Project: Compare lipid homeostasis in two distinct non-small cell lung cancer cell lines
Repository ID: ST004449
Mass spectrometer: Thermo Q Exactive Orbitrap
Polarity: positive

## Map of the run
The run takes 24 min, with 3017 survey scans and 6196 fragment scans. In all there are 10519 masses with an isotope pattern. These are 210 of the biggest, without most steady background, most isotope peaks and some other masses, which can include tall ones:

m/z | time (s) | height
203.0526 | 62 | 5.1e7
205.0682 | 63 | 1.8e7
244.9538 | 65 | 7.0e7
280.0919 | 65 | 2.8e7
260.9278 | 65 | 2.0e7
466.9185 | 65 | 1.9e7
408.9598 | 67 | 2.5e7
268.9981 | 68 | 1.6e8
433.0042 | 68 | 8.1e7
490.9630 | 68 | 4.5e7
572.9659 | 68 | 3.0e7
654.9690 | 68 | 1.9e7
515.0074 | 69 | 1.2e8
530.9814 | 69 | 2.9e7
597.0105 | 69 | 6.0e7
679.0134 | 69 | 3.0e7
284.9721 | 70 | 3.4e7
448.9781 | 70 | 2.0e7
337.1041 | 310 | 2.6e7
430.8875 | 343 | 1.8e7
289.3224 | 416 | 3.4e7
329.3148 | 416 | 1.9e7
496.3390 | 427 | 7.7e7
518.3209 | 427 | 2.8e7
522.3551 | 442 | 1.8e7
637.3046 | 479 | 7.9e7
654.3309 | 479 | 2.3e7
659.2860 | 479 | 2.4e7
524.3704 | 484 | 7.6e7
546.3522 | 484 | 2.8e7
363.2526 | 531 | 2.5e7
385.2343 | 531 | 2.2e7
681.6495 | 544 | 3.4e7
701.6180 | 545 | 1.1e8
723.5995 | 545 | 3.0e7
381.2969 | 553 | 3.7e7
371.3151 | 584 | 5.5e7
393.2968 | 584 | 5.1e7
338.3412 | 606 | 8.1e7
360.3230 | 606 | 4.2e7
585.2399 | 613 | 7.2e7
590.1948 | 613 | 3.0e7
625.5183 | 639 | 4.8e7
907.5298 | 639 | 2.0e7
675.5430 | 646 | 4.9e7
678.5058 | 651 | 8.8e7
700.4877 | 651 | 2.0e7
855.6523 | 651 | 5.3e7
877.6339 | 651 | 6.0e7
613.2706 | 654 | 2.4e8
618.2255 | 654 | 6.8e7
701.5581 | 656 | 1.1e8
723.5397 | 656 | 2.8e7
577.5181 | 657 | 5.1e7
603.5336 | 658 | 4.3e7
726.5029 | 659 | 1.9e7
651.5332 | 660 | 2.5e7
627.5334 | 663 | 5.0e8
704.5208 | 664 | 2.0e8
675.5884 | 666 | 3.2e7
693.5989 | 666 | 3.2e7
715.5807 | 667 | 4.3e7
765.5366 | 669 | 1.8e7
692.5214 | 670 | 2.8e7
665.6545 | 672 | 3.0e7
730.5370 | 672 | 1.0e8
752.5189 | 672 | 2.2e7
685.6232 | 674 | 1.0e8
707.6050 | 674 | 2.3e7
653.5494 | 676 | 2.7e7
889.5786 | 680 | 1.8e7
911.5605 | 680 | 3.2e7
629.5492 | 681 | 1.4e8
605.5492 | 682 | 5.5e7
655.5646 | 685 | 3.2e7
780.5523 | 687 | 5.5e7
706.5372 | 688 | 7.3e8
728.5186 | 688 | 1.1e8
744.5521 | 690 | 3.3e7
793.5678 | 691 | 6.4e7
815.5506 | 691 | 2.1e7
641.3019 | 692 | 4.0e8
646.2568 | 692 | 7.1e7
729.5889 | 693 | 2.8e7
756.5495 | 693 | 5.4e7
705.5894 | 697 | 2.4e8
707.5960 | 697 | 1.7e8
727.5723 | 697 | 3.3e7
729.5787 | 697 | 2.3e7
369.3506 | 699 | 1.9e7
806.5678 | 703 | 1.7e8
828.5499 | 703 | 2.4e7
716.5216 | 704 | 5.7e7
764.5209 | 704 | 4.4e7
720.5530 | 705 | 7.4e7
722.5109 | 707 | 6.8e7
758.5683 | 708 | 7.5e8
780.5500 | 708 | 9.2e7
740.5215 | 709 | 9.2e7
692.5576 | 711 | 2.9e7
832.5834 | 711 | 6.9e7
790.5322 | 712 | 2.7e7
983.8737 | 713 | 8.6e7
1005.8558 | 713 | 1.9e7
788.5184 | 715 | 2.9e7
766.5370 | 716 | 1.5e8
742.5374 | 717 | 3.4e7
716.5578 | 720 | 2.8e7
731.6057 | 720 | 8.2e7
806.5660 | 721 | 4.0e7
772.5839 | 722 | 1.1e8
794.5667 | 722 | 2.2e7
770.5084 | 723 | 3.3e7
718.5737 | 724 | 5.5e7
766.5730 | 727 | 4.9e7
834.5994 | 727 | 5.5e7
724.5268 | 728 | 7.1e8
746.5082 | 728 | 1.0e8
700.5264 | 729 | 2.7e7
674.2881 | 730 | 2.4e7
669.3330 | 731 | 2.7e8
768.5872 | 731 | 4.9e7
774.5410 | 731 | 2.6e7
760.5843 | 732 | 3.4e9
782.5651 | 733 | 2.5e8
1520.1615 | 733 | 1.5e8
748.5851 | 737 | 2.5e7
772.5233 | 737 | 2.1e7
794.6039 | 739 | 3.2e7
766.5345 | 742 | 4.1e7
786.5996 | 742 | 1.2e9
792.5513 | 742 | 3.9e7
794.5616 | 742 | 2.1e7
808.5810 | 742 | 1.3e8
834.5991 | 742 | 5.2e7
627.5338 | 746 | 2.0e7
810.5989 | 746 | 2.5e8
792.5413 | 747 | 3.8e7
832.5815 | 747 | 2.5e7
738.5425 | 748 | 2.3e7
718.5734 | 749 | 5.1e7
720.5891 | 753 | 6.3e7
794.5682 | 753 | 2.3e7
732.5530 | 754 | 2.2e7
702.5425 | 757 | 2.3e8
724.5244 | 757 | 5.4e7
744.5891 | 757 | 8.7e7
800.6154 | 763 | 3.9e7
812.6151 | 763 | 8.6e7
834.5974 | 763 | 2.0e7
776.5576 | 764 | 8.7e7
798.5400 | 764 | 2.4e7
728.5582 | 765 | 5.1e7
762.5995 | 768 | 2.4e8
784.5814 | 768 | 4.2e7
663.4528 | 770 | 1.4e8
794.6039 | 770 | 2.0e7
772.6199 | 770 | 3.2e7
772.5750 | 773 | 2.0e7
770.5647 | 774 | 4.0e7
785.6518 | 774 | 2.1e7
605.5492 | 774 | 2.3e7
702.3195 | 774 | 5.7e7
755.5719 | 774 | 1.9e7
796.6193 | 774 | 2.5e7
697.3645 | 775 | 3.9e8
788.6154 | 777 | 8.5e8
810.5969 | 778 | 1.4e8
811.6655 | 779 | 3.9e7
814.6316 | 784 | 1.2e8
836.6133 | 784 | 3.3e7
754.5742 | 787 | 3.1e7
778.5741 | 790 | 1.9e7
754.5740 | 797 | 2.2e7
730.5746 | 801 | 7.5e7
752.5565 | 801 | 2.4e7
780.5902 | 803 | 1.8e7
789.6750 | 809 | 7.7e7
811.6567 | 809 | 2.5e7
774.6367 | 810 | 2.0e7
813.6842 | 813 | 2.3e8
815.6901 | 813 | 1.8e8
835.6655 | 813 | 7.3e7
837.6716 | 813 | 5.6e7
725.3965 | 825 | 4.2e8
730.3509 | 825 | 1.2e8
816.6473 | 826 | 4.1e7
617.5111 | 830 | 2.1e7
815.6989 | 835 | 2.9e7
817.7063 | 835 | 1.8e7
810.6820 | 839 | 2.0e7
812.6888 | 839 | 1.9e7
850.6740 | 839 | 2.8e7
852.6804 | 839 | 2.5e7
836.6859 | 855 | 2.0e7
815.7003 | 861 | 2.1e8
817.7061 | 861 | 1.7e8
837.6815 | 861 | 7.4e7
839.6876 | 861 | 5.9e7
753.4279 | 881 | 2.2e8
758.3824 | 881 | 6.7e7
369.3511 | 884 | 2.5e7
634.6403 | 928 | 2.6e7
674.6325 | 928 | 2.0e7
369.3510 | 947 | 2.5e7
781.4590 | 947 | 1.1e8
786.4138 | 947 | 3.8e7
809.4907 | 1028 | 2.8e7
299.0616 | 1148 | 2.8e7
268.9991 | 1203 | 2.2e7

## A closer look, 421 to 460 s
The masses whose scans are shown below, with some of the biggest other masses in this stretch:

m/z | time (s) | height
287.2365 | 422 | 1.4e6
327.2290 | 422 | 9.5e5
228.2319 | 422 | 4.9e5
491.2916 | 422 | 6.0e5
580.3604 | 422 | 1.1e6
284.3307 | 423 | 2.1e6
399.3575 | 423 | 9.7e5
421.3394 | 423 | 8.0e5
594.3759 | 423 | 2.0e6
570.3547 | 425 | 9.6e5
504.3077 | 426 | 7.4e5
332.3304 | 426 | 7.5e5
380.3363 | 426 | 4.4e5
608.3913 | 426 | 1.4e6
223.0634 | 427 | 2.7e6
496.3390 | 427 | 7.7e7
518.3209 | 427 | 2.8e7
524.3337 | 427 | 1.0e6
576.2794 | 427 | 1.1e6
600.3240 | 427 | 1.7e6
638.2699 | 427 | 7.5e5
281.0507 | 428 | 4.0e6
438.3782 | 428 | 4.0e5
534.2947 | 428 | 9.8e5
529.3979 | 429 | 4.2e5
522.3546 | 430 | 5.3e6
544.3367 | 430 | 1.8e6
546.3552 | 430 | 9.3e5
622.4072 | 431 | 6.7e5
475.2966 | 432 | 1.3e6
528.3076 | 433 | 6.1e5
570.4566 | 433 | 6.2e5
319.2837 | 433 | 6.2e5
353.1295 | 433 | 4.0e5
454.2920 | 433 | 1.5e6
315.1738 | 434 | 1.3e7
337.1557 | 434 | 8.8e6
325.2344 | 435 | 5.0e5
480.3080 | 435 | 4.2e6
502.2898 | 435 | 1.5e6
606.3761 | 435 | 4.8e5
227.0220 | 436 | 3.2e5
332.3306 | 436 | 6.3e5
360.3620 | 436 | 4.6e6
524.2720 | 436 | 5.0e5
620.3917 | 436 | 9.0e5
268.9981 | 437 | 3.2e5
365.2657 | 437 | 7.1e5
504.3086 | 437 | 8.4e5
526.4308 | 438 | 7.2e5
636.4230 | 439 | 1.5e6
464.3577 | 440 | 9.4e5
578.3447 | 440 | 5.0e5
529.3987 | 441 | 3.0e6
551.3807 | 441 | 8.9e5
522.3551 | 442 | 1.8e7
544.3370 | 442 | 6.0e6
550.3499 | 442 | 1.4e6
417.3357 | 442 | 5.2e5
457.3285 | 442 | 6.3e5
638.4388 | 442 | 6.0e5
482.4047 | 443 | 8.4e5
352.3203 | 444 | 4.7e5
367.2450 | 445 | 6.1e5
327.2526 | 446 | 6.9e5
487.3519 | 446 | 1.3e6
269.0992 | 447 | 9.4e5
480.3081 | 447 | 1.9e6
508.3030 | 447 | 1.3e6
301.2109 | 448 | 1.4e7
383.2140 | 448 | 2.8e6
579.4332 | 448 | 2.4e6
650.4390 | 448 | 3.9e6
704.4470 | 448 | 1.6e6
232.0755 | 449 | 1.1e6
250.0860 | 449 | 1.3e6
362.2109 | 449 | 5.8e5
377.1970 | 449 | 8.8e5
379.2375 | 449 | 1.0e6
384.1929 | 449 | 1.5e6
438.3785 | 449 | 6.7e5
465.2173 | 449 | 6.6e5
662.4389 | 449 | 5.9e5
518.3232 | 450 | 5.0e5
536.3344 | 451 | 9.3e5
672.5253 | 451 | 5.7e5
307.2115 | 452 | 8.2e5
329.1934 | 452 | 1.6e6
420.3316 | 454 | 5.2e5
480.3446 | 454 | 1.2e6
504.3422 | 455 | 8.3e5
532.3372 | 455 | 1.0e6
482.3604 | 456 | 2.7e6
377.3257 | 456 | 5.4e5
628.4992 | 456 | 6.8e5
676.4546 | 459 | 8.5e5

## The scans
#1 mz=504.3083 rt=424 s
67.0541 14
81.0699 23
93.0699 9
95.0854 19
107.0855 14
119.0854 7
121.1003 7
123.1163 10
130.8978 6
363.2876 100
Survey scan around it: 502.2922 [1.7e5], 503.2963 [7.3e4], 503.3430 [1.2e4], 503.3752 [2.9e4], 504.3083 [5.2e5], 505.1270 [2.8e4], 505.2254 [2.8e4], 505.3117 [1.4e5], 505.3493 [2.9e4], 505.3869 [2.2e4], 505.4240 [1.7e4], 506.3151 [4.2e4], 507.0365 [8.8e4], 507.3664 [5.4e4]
LPE 20:3, C25H46NO7P, [M+H]+; lysophosphatidylethanolamine by its class-specific fragments.
Peaks: m/z 67.0541 C5H7+; m/z 81.0699 C6H9+; m/z 93.0699 C7H9+; m/z 95.0854 C7H11+; m/z 107.0855 C8H11+; m/z 119.0854 C9H11+; m/z 121.1003 C9H13+; m/z 123.1163 C9H15+; m/z 363.2876 C23H39O3+

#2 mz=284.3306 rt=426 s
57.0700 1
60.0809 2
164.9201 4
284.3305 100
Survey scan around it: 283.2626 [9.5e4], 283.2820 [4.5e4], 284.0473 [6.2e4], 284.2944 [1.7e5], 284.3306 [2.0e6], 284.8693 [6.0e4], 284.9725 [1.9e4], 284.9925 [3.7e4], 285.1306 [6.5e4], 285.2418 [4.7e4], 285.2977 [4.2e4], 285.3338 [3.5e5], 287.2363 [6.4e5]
Ion formula C19H42N+; adduct and structure open.

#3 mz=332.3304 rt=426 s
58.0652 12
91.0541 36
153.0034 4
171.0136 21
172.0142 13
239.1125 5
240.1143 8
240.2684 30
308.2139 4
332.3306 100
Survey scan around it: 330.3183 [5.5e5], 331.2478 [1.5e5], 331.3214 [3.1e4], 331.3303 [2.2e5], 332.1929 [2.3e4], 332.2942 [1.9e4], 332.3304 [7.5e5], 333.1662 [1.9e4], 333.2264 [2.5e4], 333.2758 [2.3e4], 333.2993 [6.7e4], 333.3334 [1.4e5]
Tentatively Benzyl-dimethyl-tetradecylammonium, CCCCCCCCCCCCCC[N+](C)(C)Cc1ccccc1 or a related isomer (C23H42N, [M]+). Class: Benzene and substituted derivatives.
Peaks: m/z 58.0652 C3H8N+; m/z 91.0541 C7H7+; m/z 240.2684 C16H34N+; m/z 332.3306 precursor

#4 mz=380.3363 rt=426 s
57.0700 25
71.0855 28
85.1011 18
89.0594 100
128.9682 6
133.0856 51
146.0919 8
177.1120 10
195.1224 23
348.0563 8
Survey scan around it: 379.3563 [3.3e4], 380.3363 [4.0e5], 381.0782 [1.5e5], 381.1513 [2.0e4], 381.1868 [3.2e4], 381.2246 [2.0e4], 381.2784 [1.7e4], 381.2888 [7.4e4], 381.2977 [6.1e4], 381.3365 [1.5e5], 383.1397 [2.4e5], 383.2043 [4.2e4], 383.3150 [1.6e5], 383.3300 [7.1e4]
Likely 3,6,9,12-Tetraoxatetracosan-1-ol, CCCCCCCCCCCCOCCOCCOCCOCCO or a close isomer (C20H42O5, [M+NH4]+). Class: Organooxygen compounds.
Peaks: m/z 57.0700 C4H9+; m/z 71.0855 C5H11+; m/z 85.1011 C6H13+; m/z 195.1224 C8H19O5+

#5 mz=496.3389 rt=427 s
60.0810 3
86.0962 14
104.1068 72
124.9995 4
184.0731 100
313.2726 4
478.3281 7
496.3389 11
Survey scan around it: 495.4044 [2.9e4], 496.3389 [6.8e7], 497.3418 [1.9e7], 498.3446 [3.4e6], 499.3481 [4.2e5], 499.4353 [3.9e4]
Fragments are those of a lysophosphatidylcholine. Mass fits LPC 16:0, C24H50NO7P, as [M+H]+.
Peaks: m/z 86.0962 C5H12N+; m/z 104.1068 C5H14NO+; m/z 124.9995 C2H6O4P+; m/z 184.0731 C5H15NO4P+; m/z 478.3281 C24H49NO6P+; m/z 496.3389 precursor

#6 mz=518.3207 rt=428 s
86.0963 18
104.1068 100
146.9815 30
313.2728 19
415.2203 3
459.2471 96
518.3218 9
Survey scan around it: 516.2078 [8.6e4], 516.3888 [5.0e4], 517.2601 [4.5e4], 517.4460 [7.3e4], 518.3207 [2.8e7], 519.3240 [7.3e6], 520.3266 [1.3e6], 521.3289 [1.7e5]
Comes out with scan 5, and the two masses fit one molecule, C24H50NO7P, as [M+H]+ there and [M+Na]+ here. LPC 16:0, C24H50NO7P, [M+Na]+ (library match). Class: lysophosphatidylcholine.
Peaks: m/z 86.0963 C5H12N+; m/z 104.1068 C5H14NO+; m/z 146.9815 C2H5NaO4P+; m/z 313.2728 C19H37O3+; m/z 415.2203 C19H37NaO6P+; m/z 459.2471 C21H41NaO7P+; m/z 518.3218 precursor

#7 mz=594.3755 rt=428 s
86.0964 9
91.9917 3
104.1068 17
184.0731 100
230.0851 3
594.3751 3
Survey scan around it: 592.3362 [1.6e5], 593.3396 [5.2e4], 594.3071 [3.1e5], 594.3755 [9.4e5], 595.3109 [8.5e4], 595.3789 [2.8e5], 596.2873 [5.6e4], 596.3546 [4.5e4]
A weak lead: PC 21:1;O, C29H56NO9P, [M+H]+.
Peaks: m/z 86.0964 C5H12N+; m/z 104.1068 C5H14NO+; m/z 184.0731 C5H15NO4P+; m/z 594.3751 precursor

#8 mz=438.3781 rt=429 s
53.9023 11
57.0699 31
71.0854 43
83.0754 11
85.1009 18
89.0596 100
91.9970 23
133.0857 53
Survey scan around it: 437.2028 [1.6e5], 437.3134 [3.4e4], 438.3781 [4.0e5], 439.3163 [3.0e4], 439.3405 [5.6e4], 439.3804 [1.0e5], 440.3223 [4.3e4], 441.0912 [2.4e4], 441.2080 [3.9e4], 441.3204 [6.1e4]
Ion formula C23H52NO6+; adduct and structure open. Class: Organooxygen compounds.
Peaks: m/z 57.0699 C4H9+; m/z 71.0854 C5H11+; m/z 85.1009 C6H13+

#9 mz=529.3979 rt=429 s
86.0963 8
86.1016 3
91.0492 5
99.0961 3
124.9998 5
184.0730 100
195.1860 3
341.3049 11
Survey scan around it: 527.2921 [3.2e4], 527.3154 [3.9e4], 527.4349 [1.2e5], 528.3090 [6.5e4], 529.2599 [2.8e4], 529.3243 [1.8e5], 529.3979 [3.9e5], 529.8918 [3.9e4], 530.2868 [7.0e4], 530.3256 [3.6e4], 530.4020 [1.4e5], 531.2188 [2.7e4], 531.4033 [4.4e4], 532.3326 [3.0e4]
By mass alone: 86.0963 C5H12N+. Formula candidates: C32H53N2O4+, score 0.10. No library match.

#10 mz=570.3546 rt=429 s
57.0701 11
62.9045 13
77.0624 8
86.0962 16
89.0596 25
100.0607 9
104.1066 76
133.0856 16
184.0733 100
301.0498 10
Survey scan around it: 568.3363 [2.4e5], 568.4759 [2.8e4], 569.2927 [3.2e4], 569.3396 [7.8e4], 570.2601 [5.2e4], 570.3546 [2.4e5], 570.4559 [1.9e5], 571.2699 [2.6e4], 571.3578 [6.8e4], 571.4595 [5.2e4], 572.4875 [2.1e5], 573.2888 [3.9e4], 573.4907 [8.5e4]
[M+H]+ of C30H52NO7P. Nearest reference: LPC 22:5; the fit is partial. Compound class: lysophosphatidylcholine.
Peaks: m/z 86.0962 C5H12N+; m/z 104.1066 C5H14NO+; m/z 184.0733 C5H15NO4P+

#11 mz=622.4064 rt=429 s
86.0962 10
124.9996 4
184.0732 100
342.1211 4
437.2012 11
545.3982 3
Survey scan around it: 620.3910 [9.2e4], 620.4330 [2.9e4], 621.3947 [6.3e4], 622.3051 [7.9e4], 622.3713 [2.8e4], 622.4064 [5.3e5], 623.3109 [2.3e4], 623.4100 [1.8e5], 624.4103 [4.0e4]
Likely formula C31H61NO9P ([M]+, ion C31H61NO9P+). Class: Glycerophospholipids.
Peaks: m/z 86.0962 C5H12N+; m/z 124.9996 C2H6O4P+; m/z 184.0732 C5H15NO4P+

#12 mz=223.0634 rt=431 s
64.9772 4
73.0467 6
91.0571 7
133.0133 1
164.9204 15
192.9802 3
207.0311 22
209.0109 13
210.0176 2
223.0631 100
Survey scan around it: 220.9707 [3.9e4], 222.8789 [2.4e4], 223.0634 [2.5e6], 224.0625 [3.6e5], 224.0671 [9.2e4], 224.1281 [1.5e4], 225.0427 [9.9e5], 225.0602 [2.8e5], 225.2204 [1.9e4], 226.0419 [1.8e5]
Reads as siloxane background ion.

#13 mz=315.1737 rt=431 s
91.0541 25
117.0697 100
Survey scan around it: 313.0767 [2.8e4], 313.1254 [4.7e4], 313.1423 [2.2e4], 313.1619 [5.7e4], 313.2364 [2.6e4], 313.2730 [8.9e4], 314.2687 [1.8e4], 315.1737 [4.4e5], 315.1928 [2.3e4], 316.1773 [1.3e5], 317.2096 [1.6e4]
Best ion formula, uncertain: C23H23O+.
Peaks: m/z 91.0541 C7H7+; m/z 117.0697 C9H9+

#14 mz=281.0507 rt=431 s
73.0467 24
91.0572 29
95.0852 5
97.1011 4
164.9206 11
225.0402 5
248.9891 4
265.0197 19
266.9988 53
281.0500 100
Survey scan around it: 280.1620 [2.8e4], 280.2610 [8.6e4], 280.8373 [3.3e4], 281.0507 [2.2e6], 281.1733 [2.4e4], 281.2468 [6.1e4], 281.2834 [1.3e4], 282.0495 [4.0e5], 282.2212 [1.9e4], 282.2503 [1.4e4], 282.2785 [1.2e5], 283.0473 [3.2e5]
Reads as siloxane background ion.

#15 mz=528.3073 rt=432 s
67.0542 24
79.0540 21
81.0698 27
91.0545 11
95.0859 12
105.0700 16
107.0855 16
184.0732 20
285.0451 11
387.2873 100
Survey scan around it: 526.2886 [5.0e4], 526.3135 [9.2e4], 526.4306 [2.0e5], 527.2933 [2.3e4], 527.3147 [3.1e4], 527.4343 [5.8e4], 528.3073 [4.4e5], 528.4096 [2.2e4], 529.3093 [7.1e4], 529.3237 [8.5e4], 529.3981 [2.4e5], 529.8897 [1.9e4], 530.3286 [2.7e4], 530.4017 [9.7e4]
Ion formula C27H47NO7P+; adduct and structure open. Class: Glycerophospholipids.
Peaks: m/z 67.0542 C5H7+; m/z 79.0540 C6H7+; m/z 81.0698 C6H9+; m/z 91.0545 C7H7+; m/z 95.0859 C7H11+; m/z 105.0700 C8H9+; m/z 107.0855 C8H11+; m/z 184.0732 C5H15NO4P+; m/z 387.2873 C25H39O3+

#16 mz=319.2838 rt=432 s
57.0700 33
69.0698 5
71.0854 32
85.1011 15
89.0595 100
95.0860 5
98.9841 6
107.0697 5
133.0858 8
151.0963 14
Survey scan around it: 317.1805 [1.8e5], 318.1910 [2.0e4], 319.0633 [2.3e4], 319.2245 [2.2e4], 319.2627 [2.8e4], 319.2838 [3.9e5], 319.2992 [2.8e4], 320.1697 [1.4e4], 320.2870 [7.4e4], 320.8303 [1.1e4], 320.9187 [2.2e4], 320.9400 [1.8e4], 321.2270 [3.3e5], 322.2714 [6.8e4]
Triethylene Glycol Monododecyl Ether, C18H38O4, [M+H]+, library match (level 2). SMILES CCCCCCCCCCCCOCCOCCOCCO Chain isomers are possible.
Peaks: m/z 57.0700 C4H9+; m/z 71.0854 C5H11+; m/z 85.1011 C6H13+; m/z 107.0697 C4H11O3+; m/z 151.0963 C6H15O4+

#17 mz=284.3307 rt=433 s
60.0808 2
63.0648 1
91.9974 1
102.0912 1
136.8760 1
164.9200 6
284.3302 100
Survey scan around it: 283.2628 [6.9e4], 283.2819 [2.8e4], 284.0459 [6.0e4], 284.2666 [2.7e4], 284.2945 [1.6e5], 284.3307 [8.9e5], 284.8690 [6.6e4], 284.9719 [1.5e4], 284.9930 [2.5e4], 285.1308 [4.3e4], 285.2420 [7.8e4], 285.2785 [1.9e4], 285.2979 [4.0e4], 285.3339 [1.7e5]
Best ion formula, uncertain: C19H42N+.

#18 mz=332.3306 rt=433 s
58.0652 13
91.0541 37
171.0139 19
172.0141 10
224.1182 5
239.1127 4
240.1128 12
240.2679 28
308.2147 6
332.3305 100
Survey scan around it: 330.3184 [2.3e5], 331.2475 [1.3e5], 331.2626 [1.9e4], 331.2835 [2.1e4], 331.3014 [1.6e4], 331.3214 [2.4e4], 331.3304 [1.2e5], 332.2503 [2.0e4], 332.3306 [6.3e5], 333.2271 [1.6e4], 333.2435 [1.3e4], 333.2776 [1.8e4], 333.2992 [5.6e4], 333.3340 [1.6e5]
Tentatively Benzyl-dimethyl-tetradecylammonium, CCCCCCCCCCCCCC[N+](C)(C)Cc1ccccc1 or a related isomer (C23H42N, [M]+). Class: Benzene and substituted derivatives.
Peaks: m/z 58.0652 C3H8N+; m/z 91.0541 C7H7+; m/z 240.2679 C16H34N+; m/z 332.3305 precursor

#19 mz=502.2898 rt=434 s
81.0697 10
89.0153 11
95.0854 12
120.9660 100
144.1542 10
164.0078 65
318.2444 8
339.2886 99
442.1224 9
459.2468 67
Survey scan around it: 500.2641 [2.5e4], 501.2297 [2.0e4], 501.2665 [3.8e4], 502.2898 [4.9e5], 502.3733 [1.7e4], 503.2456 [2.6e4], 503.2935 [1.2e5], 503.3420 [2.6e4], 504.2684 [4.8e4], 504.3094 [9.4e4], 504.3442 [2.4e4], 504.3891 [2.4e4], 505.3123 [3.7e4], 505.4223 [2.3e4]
Ion formula C23H46NNaO7P+; adduct and structure open. Class: Glycerophospholipids.
Peaks: m/z 81.0697 C6H9+; m/z 95.0854 C7H11+; m/z 164.0078 C2H8NNaO4P+; m/z 339.2886 C21H39O3+; m/z 459.2468 C21H41NaO7P+

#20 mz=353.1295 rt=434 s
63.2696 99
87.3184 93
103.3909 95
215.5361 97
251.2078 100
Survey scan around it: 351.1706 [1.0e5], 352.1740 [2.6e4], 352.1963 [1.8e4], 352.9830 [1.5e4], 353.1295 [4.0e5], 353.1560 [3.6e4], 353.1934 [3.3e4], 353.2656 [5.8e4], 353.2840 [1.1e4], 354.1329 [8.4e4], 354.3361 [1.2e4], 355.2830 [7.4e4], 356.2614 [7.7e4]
Comes out with scan 13, and together they fit one molecule, C23H22O, as [M+H]+ there and [M+K]+ here. The ion is then C23H22KO+.

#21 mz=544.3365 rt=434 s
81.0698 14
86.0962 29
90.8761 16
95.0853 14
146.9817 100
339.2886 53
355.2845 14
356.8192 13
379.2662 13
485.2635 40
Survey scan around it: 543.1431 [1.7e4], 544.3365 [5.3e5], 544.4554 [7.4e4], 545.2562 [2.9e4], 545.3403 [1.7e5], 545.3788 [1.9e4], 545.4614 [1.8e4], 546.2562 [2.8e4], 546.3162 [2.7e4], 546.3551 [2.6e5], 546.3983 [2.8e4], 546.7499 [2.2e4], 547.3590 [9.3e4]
A weak lead: LPC 18:1, C26H52NO7P, [M+Na]+.
Peaks: m/z 81.0698 C6H9+; m/z 86.0962 C5H12N+; m/z 95.0853 C7H11+; m/z 146.9817 C2H5NaO4P+; m/z 339.2886 C21H39O3+; m/z 355.2845 C21H39O4+; m/z 485.2635 C23H43NaO7P+

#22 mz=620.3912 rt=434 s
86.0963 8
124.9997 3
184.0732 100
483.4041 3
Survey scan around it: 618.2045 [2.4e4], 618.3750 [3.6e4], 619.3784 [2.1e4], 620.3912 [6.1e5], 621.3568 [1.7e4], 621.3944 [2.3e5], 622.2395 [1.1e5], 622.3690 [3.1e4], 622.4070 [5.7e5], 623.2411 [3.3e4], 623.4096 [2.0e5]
Ion formula C31H59NO9P+; adduct and structure open. Class: Glycerophospholipids.
Peaks: m/z 86.0963 C5H12N+; m/z 184.0732 C5H15NO4P+

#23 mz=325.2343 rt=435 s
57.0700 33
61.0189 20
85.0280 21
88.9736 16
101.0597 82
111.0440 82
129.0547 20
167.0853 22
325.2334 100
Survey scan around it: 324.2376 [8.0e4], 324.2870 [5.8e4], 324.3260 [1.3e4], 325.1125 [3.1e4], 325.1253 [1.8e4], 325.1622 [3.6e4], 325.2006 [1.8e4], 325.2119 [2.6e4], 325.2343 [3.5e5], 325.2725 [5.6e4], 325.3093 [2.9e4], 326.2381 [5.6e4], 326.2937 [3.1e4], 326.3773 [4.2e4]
By mass alone: 111.0440 C6H7O2+, 101.0597 C5H9O2+, 85.0280 C4H5O2+, 57.0700 C4H9+. Formula candidates: C17H34NaO4+, score 0.23. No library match.

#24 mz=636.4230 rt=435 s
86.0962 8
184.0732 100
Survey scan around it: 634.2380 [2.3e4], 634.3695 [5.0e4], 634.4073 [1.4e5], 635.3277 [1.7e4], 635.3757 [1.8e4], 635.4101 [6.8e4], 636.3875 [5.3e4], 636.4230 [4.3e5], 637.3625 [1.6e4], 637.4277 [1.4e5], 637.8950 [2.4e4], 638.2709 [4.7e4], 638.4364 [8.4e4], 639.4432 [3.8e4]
Best ion formula, uncertain: C32H63NO9P+. Class: Glycerophospholipids.
Peaks: m/z 86.0962 C5H12N+; m/z 184.0732 C5H15NO4P+

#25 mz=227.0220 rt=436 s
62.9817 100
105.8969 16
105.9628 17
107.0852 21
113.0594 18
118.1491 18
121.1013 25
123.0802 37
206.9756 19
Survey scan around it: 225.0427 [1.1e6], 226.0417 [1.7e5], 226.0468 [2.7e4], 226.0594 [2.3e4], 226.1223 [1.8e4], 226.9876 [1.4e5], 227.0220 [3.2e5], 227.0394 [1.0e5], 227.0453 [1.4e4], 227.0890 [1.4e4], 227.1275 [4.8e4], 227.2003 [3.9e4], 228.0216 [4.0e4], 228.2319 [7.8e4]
No formula scored well. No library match. The spectrum may be mixed.

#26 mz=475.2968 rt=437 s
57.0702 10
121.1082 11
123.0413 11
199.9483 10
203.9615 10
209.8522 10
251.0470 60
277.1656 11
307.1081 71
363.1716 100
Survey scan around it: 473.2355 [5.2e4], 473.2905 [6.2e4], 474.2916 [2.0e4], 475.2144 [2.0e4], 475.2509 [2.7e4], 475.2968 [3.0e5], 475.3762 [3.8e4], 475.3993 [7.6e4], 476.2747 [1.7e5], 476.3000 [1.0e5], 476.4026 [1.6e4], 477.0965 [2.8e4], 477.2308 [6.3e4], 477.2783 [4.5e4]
Tentatively bis(2,4-ditert-butylphenyl) hydrogen phosphate, CC(C)(C)c1ccc(OP(=O)(O)Oc2ccc(C(C)(C)C)cc2C(C)(C)C)c(C(C)(C)C)c1 (C28H43O4P, [M+H]+). Class: Organic phosphoric acids and derivatives.
Peaks: m/z 57.0702 C4H9+; m/z 251.0470 C12H12O4P+; m/z 307.1081 C16H20O4P+; m/z 363.1716 C20H28O4P+
Candidates for C28H43O4P [M+H]+, with the chance of each: 0.56 bis(2,4-ditert-butylphenyl) hydrogen phosphate, CC(C)(C)c1ccc(OP(=O)(O)Oc2ccc(C(C)(C)C)cc2C(C)(C)C)c(C(C)(C)C)c1; 0.44 not listed

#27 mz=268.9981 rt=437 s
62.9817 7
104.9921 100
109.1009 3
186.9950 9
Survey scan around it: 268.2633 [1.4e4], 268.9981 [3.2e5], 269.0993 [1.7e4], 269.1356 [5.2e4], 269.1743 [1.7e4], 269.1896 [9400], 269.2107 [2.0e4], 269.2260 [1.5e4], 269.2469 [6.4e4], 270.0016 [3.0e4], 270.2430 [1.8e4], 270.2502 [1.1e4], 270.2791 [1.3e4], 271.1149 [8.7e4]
Likely salt cluster ion: C6H9O6Na4+.

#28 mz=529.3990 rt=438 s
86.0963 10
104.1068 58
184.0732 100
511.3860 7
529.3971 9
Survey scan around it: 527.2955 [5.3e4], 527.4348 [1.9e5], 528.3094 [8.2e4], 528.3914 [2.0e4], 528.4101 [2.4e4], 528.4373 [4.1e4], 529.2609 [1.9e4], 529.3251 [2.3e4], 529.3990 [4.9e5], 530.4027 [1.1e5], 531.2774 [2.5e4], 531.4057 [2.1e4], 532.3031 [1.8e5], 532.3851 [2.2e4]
Precursor ion composition C32H53N2O4+; no structure assigned.
Peaks: m/z 86.0963 C5H12N+; m/z 104.1068 C5H14NO+; m/z 529.3971 precursor

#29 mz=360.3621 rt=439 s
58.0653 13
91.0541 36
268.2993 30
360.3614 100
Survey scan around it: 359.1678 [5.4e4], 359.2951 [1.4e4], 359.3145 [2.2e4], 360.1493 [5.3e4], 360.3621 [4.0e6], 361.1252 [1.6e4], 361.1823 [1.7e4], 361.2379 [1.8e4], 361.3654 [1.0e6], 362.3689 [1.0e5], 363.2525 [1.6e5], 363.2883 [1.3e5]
[M]+ of C25H46N: Cetalkonium, CCCCCCCCCCCCCCCC[N+](C)(C)Cc1ccccc1, or an isomer much like it. Class: Benzene and substituted derivatives.
Peaks: m/z 58.0653 C3H8N+; m/z 91.0541 C7H7+; m/z 268.2993 C18H38N+; m/z 360.3614 precursor

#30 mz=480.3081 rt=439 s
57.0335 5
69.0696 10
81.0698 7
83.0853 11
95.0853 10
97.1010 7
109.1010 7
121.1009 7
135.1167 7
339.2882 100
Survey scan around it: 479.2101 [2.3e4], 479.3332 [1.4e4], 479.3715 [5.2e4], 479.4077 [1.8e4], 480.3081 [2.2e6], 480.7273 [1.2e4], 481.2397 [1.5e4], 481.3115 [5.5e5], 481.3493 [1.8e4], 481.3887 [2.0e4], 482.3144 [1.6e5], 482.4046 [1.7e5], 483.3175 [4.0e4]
LPE 18:1, C23H46NO7P, [M+H]+; lysophosphatidylethanolamine by its class-specific fragments.
Peaks: m/z 57.0335 C3H5O+; m/z 69.0696 C5H9+; m/z 81.0698 C6H9+; m/z 83.0853 C6H11+; m/z 95.0853 C7H11+; m/z 97.1010 C7H13+; m/z 109.1010 C8H13+; m/z 121.1009 C9H13+; m/z 135.1167 C10H15+; m/z 339.2882 C21H39O3+

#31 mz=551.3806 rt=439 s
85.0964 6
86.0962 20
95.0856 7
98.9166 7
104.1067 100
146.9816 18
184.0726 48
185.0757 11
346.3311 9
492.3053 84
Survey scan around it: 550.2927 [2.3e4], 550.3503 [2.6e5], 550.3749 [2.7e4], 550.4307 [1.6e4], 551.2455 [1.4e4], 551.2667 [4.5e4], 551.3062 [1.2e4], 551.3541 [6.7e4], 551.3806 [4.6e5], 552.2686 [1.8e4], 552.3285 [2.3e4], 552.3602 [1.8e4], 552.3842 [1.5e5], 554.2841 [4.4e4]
Neutral losses: C3H9N to 492.3053. By mass alone: 104.1067 C5H14NO+, 95.0856 C7H11+, 86.0962 C5H12N+. No formula scored well. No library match.

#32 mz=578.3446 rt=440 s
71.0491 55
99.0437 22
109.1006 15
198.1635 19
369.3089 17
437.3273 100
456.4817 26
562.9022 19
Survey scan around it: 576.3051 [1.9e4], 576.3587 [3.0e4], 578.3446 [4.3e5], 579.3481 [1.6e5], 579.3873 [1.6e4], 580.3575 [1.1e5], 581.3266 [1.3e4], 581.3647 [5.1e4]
Best ion formula, uncertain: C28H53NO9P+.
Peaks: m/z 71.0491 C4H7O+; m/z 99.0437 C5H7O2+; m/z 109.1006 C8H13+

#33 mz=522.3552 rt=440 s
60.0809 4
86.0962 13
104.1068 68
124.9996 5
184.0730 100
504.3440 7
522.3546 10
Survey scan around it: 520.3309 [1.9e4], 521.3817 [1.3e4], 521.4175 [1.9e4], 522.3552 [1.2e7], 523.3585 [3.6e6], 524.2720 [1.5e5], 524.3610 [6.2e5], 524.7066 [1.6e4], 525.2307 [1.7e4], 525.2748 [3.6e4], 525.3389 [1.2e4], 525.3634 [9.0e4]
Lipid: LPC 18:1 (C26H52NO7P, [M+H]+).
Peaks: m/z 60.0809 C3H10N+; m/z 86.0962 C5H12N+; m/z 104.1068 C5H14NO+; m/z 124.9996 C2H6O4P+; m/z 184.0730 C5H15NO4P+; m/z 504.3440 C26H51NO6P+; m/z 522.3546 precursor

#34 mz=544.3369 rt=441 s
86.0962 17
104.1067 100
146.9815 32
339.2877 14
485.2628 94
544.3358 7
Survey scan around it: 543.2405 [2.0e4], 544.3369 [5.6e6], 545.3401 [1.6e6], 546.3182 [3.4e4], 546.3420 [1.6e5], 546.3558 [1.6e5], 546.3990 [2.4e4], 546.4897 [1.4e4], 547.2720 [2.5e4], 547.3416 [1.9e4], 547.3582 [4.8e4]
Elutes with scan 33, and together they fit one molecule, C26H52NO7P, as [M+H]+ there and [M+Na]+ here. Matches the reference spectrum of LPC 18:1: C26H52NO7P, ion [M+Na]+. Class: lysophosphatidylcholine.
Peaks: m/z 86.0962 C5H12N+; m/z 104.1067 C5H14NO+; m/z 146.9815 C2H5NaO4P+; m/z 485.2628 C23H43NaO7P+; m/z 544.3358 precursor

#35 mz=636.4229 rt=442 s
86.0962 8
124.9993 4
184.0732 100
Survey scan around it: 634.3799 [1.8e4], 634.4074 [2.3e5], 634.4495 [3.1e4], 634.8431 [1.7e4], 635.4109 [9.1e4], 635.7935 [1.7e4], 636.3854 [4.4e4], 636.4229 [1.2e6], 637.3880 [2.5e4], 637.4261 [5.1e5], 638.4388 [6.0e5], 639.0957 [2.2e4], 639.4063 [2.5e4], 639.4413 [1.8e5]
Ion formula C32H63NO9P+; adduct and structure open. Class: Glycerophospholipids.
Peaks: m/z 86.0962 C5H12N+; m/z 184.0732 C5H15NO4P+

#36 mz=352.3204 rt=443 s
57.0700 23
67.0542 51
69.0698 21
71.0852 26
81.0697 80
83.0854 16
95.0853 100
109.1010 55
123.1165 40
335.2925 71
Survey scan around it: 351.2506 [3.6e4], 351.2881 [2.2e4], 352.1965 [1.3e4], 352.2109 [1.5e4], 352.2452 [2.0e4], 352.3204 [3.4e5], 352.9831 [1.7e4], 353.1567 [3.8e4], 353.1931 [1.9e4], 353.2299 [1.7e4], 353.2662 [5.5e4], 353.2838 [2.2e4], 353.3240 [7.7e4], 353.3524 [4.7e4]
Likely formula C22H38O2 ([M+NH4]+, ion C22H42NO2+). Class: Fatty Acyls.
Peaks: m/z 57.0700 C4H9+; m/z 67.0542 C5H7+; m/z 69.0698 C5H9+; m/z 71.0852 C5H11+; m/z 81.0697 C6H9+; m/z 83.0854 C6H11+; m/z 95.0853 C7H11+; m/z 109.1010 C8H13+; m/z 123.1165 C9H15+

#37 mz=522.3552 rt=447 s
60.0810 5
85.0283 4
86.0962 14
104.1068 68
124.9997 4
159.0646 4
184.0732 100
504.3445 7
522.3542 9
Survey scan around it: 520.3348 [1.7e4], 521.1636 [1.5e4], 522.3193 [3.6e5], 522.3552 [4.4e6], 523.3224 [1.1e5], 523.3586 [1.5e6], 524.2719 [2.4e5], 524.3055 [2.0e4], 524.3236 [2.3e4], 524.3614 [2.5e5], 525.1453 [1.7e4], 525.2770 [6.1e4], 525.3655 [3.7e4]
Fragments are those of a lysophosphatidylcholine. Mass fits LPC 18:1, C26H52NO7P, as [M+H]+.
Peaks: m/z 60.0810 C3H10N+; m/z 85.0283 C4H5O2+; m/z 86.0962 C5H12N+; m/z 104.1068 C5H14NO+; m/z 124.9997 C2H6O4P+; m/z 159.0646 C7H11O4+; m/z 184.0732 C5H15NO4P+; m/z 504.3445 C26H51NO6P+; m/z 522.3542 precursor

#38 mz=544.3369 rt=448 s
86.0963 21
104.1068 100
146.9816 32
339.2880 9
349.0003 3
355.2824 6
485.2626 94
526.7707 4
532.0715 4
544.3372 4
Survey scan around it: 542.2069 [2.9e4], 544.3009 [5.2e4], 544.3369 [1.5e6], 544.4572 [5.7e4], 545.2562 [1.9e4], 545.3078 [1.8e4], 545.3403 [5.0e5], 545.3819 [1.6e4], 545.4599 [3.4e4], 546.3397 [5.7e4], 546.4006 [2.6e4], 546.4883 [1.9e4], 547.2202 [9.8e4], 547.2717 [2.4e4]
Comes out with scan 33, and the two masses fit one molecule, C26H52NO7P, as [M+H]+ there and [M+Na]+ here. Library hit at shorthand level: LPC 18:1 | C26H52NO7P | [M+Na]+. Compound class: lysophosphatidylcholine.
Peaks: m/z 86.0963 C5H12N+; m/z 104.1068 C5H14NO+; m/z 146.9816 C2H5NaO4P+; m/z 339.2880 C21H39O3+; m/z 485.2626 C23H43NaO7P+; m/z 544.3372 precursor

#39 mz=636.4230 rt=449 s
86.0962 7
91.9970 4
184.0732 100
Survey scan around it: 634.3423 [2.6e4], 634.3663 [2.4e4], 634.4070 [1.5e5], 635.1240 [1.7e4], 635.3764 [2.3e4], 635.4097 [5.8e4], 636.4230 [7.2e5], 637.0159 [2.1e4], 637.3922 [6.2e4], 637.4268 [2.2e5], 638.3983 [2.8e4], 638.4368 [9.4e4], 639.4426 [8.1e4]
Ion formula C32H63NO9P+; adduct and structure open. Class: Glycerophospholipids.
Peaks: m/z 86.0962 C5H12N+; m/z 91.9970 CH2NO4+; m/z 184.0732 C5H15NO4P+

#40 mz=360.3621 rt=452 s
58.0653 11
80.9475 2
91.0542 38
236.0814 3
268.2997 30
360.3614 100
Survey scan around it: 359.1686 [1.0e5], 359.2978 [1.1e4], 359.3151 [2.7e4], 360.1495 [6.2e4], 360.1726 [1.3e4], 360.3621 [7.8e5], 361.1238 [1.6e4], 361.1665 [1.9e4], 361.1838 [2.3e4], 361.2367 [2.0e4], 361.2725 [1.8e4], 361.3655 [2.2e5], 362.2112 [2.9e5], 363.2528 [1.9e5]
Ion formula C25H46N+; adduct and structure open. Class: Benzene and substituted derivatives.
Peaks: m/z 58.0653 C3H8N+; m/z 91.0542 C7H7+; m/z 268.2997 C18H38N+; m/z 360.3614 precursor

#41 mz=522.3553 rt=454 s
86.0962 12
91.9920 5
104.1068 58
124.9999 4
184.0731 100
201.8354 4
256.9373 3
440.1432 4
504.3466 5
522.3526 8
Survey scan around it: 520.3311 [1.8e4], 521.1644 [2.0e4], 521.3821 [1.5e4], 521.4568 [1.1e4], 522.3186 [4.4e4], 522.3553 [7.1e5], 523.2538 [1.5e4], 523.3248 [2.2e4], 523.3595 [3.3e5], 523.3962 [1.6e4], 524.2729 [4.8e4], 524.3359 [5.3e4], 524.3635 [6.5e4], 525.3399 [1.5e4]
LPC 18:1, C26H52NO7P, [M+H]+; lysophosphatidylcholine by its class-specific fragments.
Peaks: m/z 86.0962 C5H12N+; m/z 104.1068 C5H14NO+; m/z 184.0731 C5H15NO4P+; m/z 522.3526 precursor

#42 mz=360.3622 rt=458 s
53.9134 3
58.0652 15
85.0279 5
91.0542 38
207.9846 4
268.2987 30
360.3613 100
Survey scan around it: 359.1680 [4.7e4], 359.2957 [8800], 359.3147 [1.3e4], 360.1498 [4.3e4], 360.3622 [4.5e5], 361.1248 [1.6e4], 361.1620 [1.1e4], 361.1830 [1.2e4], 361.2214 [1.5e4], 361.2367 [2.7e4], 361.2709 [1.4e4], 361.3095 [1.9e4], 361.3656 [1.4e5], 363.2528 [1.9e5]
Ion formula C25H46N+; adduct and structure open. Class: Benzene and substituted derivatives.
Peaks: m/z 58.0652 C3H8N+; m/z 91.0542 C7H7+; m/z 268.2987 C18H38N+; m/z 360.3613 precursor

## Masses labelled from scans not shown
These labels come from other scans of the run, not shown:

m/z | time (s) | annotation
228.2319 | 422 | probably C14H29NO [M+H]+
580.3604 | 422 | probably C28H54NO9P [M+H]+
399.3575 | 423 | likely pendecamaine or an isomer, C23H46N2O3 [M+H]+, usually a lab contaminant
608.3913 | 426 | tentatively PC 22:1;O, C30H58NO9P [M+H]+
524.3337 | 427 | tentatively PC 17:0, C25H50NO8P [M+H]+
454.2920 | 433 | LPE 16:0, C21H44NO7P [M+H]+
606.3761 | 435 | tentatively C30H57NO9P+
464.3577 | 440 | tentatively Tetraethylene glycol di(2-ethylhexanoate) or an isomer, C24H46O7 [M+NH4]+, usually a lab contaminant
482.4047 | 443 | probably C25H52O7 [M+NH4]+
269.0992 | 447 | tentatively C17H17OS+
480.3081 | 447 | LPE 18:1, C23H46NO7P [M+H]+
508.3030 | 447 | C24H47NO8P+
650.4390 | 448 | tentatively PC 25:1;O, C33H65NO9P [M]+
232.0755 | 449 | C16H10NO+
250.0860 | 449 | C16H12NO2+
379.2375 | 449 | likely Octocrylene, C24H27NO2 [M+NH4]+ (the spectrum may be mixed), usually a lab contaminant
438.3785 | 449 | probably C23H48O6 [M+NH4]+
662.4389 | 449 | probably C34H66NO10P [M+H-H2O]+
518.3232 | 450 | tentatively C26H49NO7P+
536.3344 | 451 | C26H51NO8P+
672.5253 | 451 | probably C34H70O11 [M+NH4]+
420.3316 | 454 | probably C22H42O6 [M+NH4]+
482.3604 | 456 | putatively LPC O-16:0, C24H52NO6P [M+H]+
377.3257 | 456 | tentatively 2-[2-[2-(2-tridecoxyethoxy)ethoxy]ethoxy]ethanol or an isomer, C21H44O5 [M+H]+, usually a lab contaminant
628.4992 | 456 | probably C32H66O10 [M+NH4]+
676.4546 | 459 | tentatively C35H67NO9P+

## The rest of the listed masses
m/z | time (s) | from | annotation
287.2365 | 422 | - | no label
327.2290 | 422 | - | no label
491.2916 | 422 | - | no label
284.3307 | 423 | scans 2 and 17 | probably C19H42N+
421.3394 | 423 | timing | probably [M+Na]+ of the molecule that gives 399.3575 (likely pendecamaine or an isomer), usually a lab contaminant
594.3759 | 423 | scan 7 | tentatively PC 21:1;O, C29H56NO9P [M+H]+
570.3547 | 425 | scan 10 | tentatively LPC 22:5 or an isomer, C30H52NO7P [M+H]+
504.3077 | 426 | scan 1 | LPE 20:3, C25H46NO7P [M+H]+
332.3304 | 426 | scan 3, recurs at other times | tentatively Benzyl-dimethyl-tetradecylammonium or an isomer, C23H42N [M]+, usually a lab contaminant (perhaps background, or a peak's tail)
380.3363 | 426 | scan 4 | likely 3,6,9,12-Tetraoxatetracosan-1-ol or an isomer, C20H42O5 [M+NH4]+, usually a lab contaminant
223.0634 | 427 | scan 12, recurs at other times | probably a siloxane background ion (perhaps background, or a peak's tail)
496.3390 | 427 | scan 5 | LPC 16:0, C24H50NO7P [M+H]+
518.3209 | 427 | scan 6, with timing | probably [M+Na]+ of the molecule that gives 496.3390 (LPC 16:0)
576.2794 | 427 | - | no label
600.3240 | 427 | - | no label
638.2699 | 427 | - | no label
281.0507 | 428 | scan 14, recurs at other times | probably a siloxane background ion (perhaps background, or a peak's tail)
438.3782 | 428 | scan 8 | C23H52NO6+
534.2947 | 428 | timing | probably [M+K]+ of the molecule that gives 496.3390 (LPC 16:0)
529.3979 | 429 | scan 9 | no label
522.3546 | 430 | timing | probably [M+H]+ of the molecule that gives 544.3367 (tentatively LPC 18:1)
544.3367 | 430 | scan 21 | tentatively LPC 18:1, C26H52NO7P [M+Na]+
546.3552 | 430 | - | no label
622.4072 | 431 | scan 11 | probably C31H61NO9P [M]+
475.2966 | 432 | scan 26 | tentatively bis(2,4-ditert-butylphenyl) hydrogen phosphate, C28H43O4P [M+H]+, usually a lab contaminant
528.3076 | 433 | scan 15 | C27H47NO7P+
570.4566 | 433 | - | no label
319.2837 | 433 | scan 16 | putatively Triethylene Glycol Monododecyl Ether or an isomer, C18H38O4 [M+H]+, usually a lab contaminant
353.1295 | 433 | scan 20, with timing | probably [M+K]+ of the molecule that gives 315.1738 (tentatively C23H22O)
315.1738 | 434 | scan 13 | tentatively C23H23O+, which with 337.1557 and 353.1295 fits [M+H]+ of C23H22O
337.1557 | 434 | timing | probably [M+Na]+ of the molecule that gives 315.1738 (tentatively C23H22O)
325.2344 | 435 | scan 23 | no label
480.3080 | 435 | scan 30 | LPE 18:1, C23H46NO7P [M+H]+
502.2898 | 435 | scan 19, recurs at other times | C23H46NNaO7P+ (perhaps background, or a peak's tail)
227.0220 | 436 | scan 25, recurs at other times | no label (perhaps background, or a peak's tail)
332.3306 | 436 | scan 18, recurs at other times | tentatively Benzyl-dimethyl-tetradecylammonium or an isomer, C23H42N [M]+, usually a lab contaminant (perhaps background, or a peak's tail)
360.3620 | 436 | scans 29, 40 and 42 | Cetalkonium or an isomer, C25H46N [M]+, usually a lab contaminant
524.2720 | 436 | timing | probably [M+2Na-H]+ of the molecule that gives 480.3080 (LPE 18:1)
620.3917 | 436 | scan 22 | C31H59NO9P+
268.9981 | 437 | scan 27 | probably a salt cluster ion
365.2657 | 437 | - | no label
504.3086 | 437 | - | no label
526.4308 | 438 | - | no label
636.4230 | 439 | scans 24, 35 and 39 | tentatively C32H63NO9P+
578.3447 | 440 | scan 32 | tentatively C28H53NO9P+
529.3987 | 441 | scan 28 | C32H53N2O4+
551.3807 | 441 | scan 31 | no label
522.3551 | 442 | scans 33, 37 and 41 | LPC 18:1, C26H52NO7P [M+H]+
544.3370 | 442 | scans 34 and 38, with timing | probably [M+Na]+ of the molecule that gives 522.3551 (LPC 18:1)
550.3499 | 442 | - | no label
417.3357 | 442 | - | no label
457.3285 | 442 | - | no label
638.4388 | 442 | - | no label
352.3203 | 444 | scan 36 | probably C22H38O2 [M+NH4]+
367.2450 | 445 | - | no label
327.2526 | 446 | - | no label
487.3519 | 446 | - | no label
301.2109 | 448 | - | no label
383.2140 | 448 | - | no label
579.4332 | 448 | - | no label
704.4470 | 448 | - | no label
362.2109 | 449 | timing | probably [M+H]+ of the molecule that gives 379.2375 (likely Octocrylene), usually a lab contaminant
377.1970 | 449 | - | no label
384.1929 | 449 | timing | probably [M+Na]+ of the molecule that gives 379.2375 (likely Octocrylene), usually a lab contaminant
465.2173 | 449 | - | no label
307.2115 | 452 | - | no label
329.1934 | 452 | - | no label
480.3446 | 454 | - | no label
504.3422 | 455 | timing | probably [M+Na]+ of the molecule that gives 482.3604 (putatively LPC O-16:0)
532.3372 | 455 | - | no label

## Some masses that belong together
- At 423 s, 2 masses probably come from one molecule, likely pendecamaine or an isomer (C23H46N2O3), usually a lab contaminant: 399.3575 [M+H]+ and 421.3394 [M+Na]+.
- At 427 s, 3 masses probably come from one molecule, LPC 16:0 (C24H50NO7P): 496.3390 [M+H]+, 518.3209 [M+Na]+ and 534.2947 [M+K]+.
- At 430 s, 2 masses probably come from one molecule, tentatively LPC 18:1 (C26H52NO7P): 544.3367 [M+Na]+ and 522.3546 [M+H]+.
- At 434 s, 3 masses probably come from one molecule, C23H22O: 315.1738 [M+H]+, 337.1557 [M+Na]+ and 353.1295 [M+K]+.
- At 435 s, 2 masses probably come from one molecule, LPE 18:1 (C23H46NO7P): 480.3080 [M+H]+ and 524.2720 [M+2Na-H]+.
- At 442 s, 2 masses probably come from one molecule, LPC 18:1 (C26H52NO7P): 522.3551 [M+H]+ and 544.3370 [M+Na]+.
- At 449 s, 3 masses probably come from one molecule, likely Octocrylene (C24H27NO2), usually a lab contaminant: 379.2375 [M+NH4]+, 362.2109 [M+H]+ and 384.1929 [M+Na]+.
- At 456 s, 2 masses probably come from one molecule, putatively LPC O-16:0 (C24H52NO6P): 482.3604 [M+H]+ and 504.3422 [M+Na]+.